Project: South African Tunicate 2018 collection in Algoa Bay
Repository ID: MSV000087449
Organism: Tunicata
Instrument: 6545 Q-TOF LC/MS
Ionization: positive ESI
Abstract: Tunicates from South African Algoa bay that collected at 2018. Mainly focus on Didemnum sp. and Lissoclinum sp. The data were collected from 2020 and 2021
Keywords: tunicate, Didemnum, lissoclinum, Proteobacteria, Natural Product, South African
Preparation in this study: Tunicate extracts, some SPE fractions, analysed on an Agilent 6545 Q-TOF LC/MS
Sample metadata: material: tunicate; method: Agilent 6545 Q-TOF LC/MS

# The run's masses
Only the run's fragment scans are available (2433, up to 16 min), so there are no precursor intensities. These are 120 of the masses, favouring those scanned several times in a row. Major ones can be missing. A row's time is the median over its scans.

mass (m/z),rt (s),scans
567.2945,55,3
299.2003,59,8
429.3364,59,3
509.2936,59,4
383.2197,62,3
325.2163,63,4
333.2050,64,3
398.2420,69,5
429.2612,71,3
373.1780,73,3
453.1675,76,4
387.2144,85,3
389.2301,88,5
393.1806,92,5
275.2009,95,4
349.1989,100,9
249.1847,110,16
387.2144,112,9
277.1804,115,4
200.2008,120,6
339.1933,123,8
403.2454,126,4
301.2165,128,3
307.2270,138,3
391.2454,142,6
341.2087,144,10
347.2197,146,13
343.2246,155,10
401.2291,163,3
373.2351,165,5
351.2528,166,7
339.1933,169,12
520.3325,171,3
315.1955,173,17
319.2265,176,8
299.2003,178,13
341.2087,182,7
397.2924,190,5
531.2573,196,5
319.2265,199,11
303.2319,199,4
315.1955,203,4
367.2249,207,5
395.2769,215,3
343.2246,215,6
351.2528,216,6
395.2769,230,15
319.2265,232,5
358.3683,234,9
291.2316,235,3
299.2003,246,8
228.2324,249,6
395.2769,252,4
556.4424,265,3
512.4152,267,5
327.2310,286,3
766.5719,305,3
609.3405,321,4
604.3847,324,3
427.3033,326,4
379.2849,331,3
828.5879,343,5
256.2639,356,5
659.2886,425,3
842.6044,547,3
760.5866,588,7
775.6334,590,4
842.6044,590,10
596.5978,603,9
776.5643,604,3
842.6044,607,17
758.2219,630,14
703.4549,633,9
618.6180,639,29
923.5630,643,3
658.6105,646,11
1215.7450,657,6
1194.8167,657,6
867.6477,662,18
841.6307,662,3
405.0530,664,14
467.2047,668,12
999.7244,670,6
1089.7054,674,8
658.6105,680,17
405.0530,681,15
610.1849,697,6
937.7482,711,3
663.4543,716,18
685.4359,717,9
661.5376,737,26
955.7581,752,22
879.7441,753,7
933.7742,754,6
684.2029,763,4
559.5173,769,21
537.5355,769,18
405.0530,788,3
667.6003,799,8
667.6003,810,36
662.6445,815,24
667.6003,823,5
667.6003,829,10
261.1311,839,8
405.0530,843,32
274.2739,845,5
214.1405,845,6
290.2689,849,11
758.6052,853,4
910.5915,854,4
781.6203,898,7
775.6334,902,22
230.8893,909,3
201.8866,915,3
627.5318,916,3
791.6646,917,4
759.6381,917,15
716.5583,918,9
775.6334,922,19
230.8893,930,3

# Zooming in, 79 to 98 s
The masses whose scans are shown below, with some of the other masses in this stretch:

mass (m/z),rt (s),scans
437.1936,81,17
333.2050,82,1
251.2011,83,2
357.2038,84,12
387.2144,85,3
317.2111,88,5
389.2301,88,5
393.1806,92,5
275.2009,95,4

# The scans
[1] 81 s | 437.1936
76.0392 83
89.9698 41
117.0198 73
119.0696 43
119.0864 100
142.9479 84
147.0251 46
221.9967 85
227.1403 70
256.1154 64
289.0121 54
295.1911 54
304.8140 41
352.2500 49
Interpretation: Small ions: 119.0696 C5H11O3+, 76.0392 C2H6NO2+. Formula: undetermined. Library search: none.

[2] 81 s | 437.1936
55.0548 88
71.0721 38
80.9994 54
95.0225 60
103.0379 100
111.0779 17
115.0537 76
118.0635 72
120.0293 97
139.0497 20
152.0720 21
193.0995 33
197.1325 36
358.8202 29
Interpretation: Tentative composition C24H30NaO6+. A better scan would help confirm this.

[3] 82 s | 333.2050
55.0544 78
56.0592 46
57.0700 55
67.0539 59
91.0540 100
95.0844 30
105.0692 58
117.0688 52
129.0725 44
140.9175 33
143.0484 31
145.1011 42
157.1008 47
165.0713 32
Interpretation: The ion is C20H29O4+.
Assigned peaks: 55.0544 = C4H7+ | 57.0700 = C4H9+ | 67.0539 = C5H7+ | 91.0540 = C7H7+ | 105.0692 = C8H9+ | 143.0484 = C10H7O+ | 145.1011 = C11H13+ | 157.1008 = C12H13+

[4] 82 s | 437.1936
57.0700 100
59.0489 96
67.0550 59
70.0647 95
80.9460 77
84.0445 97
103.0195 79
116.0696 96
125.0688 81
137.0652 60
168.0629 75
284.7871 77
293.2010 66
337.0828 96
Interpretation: Small ions: 116.0696 C5H10NO2+, 84.0445 C4H6NO+, 70.0647 C4H8N+, 67.0550 C5H7+, 59.0489 C3H7O+, 57.0700 C4H9+. Formula: undetermined. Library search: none.

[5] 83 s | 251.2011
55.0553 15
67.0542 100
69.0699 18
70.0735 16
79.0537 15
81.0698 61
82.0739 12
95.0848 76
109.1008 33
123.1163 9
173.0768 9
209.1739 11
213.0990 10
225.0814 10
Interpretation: The ion is C16H27O2+.
Structure candidates for C16H26O2 [M+H]+, most likely first: Sclareolide, CC1(C)CCCC2(C)C1CCC1(C)OC(=O)CC12 0.10 | not listed 0.90
Assigned peaks: 67.0542 = C5H7+ | 69.0699 = C5H9+ | 79.0537 = C6H7+ | 81.0698 = C6H9+ | 95.0848 = C7H11+ | 109.1008 = C8H13+ | 123.1163 = C9H15+

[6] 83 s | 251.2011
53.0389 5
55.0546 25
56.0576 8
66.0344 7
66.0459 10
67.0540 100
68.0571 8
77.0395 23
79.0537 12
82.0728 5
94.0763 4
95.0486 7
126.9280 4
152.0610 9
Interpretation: The ion is C16H27O2+.
Assigned peaks: 53.0389 = C4H5+ | 55.0546 = C4H7+ | 67.0540 = C5H7+ | 79.0537 = C6H7+ | 95.0486 = C6H7O+

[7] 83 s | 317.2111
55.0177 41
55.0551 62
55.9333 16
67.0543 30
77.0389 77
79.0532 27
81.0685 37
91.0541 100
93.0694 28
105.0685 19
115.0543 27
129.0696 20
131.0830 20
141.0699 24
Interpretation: The ion is C20H29O3+.
Structure candidates, most likely first: PGI2, CCCCCC(O)C=CC1C(O)CC2OC(=CCCCC(=O)O)CC21 as [M+H-2H2O]+ 0.09 | 15-deoxy-PGJ2, CCCCCC=CC=C1C(=O)C=CC1CC=CCCCC(=O)O as [M+H]+ 0.07 | not listed 0.84
Assigned peaks: 55.0177 = C3H3O+ | 55.0551 = C4H7+ | 67.0543 = C5H7+ | 77.0389 = C6H5+ | 79.0532 = C6H7+ | 91.0541 = C7H7+ | 93.0694 = C7H9+ | 115.0543 = C9H7+ | 129.0696 = C10H9+ | 141.0699 = C11H9+

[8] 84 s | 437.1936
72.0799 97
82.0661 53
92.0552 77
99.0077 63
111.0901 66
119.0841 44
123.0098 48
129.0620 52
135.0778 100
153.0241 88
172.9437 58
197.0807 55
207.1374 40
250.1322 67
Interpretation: Tentative composition C24H30NaO6+. A better scan would help confirm this. Some main peaks are unassigned, so the spectrum may be mixed.

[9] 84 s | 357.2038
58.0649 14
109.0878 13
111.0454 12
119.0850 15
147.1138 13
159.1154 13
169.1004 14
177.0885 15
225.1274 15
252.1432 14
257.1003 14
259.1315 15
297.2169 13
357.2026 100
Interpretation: C20H30NaO4+; most likely C20H30O4 as [M+Na]+. No structure assigned.

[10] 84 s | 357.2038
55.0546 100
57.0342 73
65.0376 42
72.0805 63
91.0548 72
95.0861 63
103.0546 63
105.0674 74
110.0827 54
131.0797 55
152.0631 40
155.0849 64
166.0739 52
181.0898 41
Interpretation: C20H30NaO4+; most likely C20H30O4 as [M+Na]+. No structure assigned.
Assigned peaks: 55.0546 = C4H7+ | 57.0342 = C3H5O+ | 65.0376 = C5H5+ | 91.0548 = C7H7+ | 95.0861 = C7H11+ | 103.0546 = C8H7+ | 155.0849 = C12H11+

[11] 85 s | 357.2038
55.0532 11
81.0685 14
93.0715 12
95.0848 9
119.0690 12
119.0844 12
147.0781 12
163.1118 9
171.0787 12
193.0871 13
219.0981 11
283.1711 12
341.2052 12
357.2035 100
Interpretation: Tentative composition C20H30NaO4+.

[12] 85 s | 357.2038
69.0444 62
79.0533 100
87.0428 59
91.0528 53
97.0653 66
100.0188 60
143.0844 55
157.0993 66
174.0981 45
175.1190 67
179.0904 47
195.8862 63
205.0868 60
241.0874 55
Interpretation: Tentative composition C20H30NaO4+. Some main peaks are unassigned, so the spectrum may be mixed.

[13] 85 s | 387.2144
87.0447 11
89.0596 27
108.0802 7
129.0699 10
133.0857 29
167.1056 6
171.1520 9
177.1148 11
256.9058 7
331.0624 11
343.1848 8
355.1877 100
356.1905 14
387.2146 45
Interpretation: Tentative composition C21H32NaO5+.
Assigned peaks: 87.0447 = C4H7O2+ | 129.0699 = C10H9+ | 167.1056 = C10H15O2+ | 355.1877 = C20H28NaO4+ loss of CH4O | 387.2146 = precursor

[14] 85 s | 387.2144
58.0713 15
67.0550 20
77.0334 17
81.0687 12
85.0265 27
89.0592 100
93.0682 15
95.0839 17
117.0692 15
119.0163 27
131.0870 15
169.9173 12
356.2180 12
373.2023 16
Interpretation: Tentative composition C21H32NaO5+.
Assigned peaks: 67.0550 = C5H7+ | 85.0265 = C2H6NaO2+ | 117.0692 = C9H9+

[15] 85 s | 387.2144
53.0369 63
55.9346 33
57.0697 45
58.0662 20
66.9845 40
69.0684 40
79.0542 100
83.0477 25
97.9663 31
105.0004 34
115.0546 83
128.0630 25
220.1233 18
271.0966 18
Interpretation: Small ions: 115.0546 C9H7+, 79.0542 C6H7+, 57.0697 C4H9+. Formula: undetermined. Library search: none.

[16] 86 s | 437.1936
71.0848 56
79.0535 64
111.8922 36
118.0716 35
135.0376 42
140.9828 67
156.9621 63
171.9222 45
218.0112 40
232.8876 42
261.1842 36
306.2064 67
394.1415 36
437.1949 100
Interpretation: Tentative composition C24H30NaO6+. A better scan would help confirm this.

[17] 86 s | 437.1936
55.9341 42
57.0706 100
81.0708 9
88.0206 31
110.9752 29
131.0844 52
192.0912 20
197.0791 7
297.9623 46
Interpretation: Tentative composition C24H30NaO6+. A better scan would help confirm this.

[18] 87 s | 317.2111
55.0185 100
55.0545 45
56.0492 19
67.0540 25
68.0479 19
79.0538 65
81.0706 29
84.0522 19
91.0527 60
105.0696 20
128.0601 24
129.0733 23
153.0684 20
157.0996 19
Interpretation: The ion is C20H29O3+.
Structure candidates, most likely first: PGI2, CCCCCC(O)C=CC1C(O)CC2OC(=CCCCC(=O)O)CC21 as [M+H-2H2O]+ 0.09 | 15-deoxy-PGJ2, CCCCCC=CC=C1C(=O)C=CC1CC=CCCCC(=O)O as [M+H]+ 0.06 | Prostaglandin H2, CCCCCC(O)C=CC1C2CC(OO2)C1CC=CCCCC(=O)O as [M+H-2H2O]+ 0.03 | not listed 0.82
Assigned peaks: 55.0185 = C3H3O+ | 55.0545 = C4H7+ | 67.0540 = C5H7+ | 79.0538 = C6H7+ | 81.0706 = C6H9+ | 105.0696 = C8H9+

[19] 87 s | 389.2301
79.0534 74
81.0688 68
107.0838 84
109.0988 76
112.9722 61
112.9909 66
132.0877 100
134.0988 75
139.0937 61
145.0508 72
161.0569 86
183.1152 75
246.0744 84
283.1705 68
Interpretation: Tentative composition C21H34NaO5+.

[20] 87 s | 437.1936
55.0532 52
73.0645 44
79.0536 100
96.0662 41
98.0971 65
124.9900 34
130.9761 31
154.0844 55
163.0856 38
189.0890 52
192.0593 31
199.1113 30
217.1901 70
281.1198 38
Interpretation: Tentative composition C24H30NaO6+. A better scan would help confirm this.

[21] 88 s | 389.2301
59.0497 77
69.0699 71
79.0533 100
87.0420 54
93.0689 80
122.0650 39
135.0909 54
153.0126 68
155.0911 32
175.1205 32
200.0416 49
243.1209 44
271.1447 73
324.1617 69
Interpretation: Tentative composition C21H34NaO5+.

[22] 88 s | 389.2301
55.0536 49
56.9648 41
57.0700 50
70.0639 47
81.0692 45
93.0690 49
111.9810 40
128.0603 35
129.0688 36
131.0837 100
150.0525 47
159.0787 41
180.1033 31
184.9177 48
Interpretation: Small ions: 93.0690 C7H9+, 81.0692 C6H9+, 57.0700 C4H9+, 55.0536 C4H7+. Formula: undetermined. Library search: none.

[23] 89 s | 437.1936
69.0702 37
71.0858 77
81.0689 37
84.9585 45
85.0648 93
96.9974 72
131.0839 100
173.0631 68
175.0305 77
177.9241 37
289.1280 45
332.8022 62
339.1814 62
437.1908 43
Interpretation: Tentative composition C24H30NaO6+. A better scan would help confirm this. Some main peaks are unassigned, so the spectrum may be mixed.

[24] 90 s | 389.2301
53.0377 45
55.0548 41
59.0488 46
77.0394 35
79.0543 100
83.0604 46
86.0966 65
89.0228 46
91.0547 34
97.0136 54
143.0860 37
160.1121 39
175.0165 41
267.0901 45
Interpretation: Small ions: 160.1121 C11H14N+, 143.0860 C11H11+, 91.0547 C7H7+, 89.0228 C3H5O3+, 86.0966 C5H12N+, 83.0604 C4H7N2+, 79.0543 C6H7+, 77.0394 C6H5+, 59.0488 C3H7O+, 55.0548 C4H7+, 53.0377 C4H5+. Formula: undetermined. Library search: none.

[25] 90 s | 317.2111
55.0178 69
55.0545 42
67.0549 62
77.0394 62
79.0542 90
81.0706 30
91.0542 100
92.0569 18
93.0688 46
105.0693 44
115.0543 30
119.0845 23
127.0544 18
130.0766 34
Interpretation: The ion is C20H29O3+.
Structure candidates, most likely first: PGI2, CCCCCC(O)C=CC1C(O)CC2OC(=CCCCC(=O)O)CC21 as [M+H-2H2O]+ 0.09 | Prostaglandin H2, CCCCCC(O)C=CC1C2CC(OO2)C1CC=CCCCC(=O)O as [M+H-2H2O]+ 0.04 | 15-deoxy-PGJ2, CCCCCC=CC=C1C(=O)C=CC1CC=CCCCC(=O)O as [M+H]+ 0.03 | not listed 0.84
Assigned peaks: 55.0178 = C3H3O+ | 55.0545 = C4H7+ | 67.0549 = C5H7+ | 77.0394 = C6H5+ | 79.0542 = C6H7+ | 81.0706 = C6H9+ | 91.0542 = C7H7+ | 93.0688 = C7H9+ | 105.0693 = C8H9+ | 115.0543 = C9H7+ | 119.0845 = C9H11+ | 127.0544 = C10H7+

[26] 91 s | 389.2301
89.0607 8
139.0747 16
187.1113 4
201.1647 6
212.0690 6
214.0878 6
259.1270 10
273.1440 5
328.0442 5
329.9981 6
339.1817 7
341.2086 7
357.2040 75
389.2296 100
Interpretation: Tentative composition C21H34NaO5+.
Assigned peaks: 139.0747 = C8H11O2+ | 187.1113 = C13H15O+ | 201.1647 = C15H21+ | 341.2086 = C20H30NaO3+ loss of CH4O2 | 357.2040 = C20H30NaO4+ loss of CH4O | 389.2296 = precursor

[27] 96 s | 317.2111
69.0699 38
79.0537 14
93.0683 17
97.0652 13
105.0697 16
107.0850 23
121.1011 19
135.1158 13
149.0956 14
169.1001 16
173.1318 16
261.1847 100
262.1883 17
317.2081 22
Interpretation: The ion is C20H29O3+.
Assigned peaks: 69.0699 = C5H9+ | 79.0537 = C6H7+ | 97.0652 = C6H9O+ | 105.0697 = C8H9+ | 107.0850 = C8H11+ | 121.1011 = C9H13+ | 135.1158 = C10H15+ | 149.0956 = C10H13O+ | 173.1318 = C13H17+ | 261.1847 = C17H25O2+ loss of C3H4O | 317.2081 = precursor

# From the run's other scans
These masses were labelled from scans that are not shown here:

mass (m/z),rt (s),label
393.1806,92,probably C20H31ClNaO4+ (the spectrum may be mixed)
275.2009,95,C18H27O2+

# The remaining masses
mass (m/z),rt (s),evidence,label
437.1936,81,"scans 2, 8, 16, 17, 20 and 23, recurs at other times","tentatively C24H30NaO6+ (perhaps background, or a peak's tail)"
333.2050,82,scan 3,C20H29O4+
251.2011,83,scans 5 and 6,C16H27O2+
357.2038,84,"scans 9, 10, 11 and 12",probably C20H30O4 [M+Na]+
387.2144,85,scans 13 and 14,tentatively C21H32NaO5+
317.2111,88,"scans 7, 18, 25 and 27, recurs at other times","C20H29O3+ (perhaps background, or a peak's tail)"
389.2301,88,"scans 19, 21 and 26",tentatively C21H34NaO5+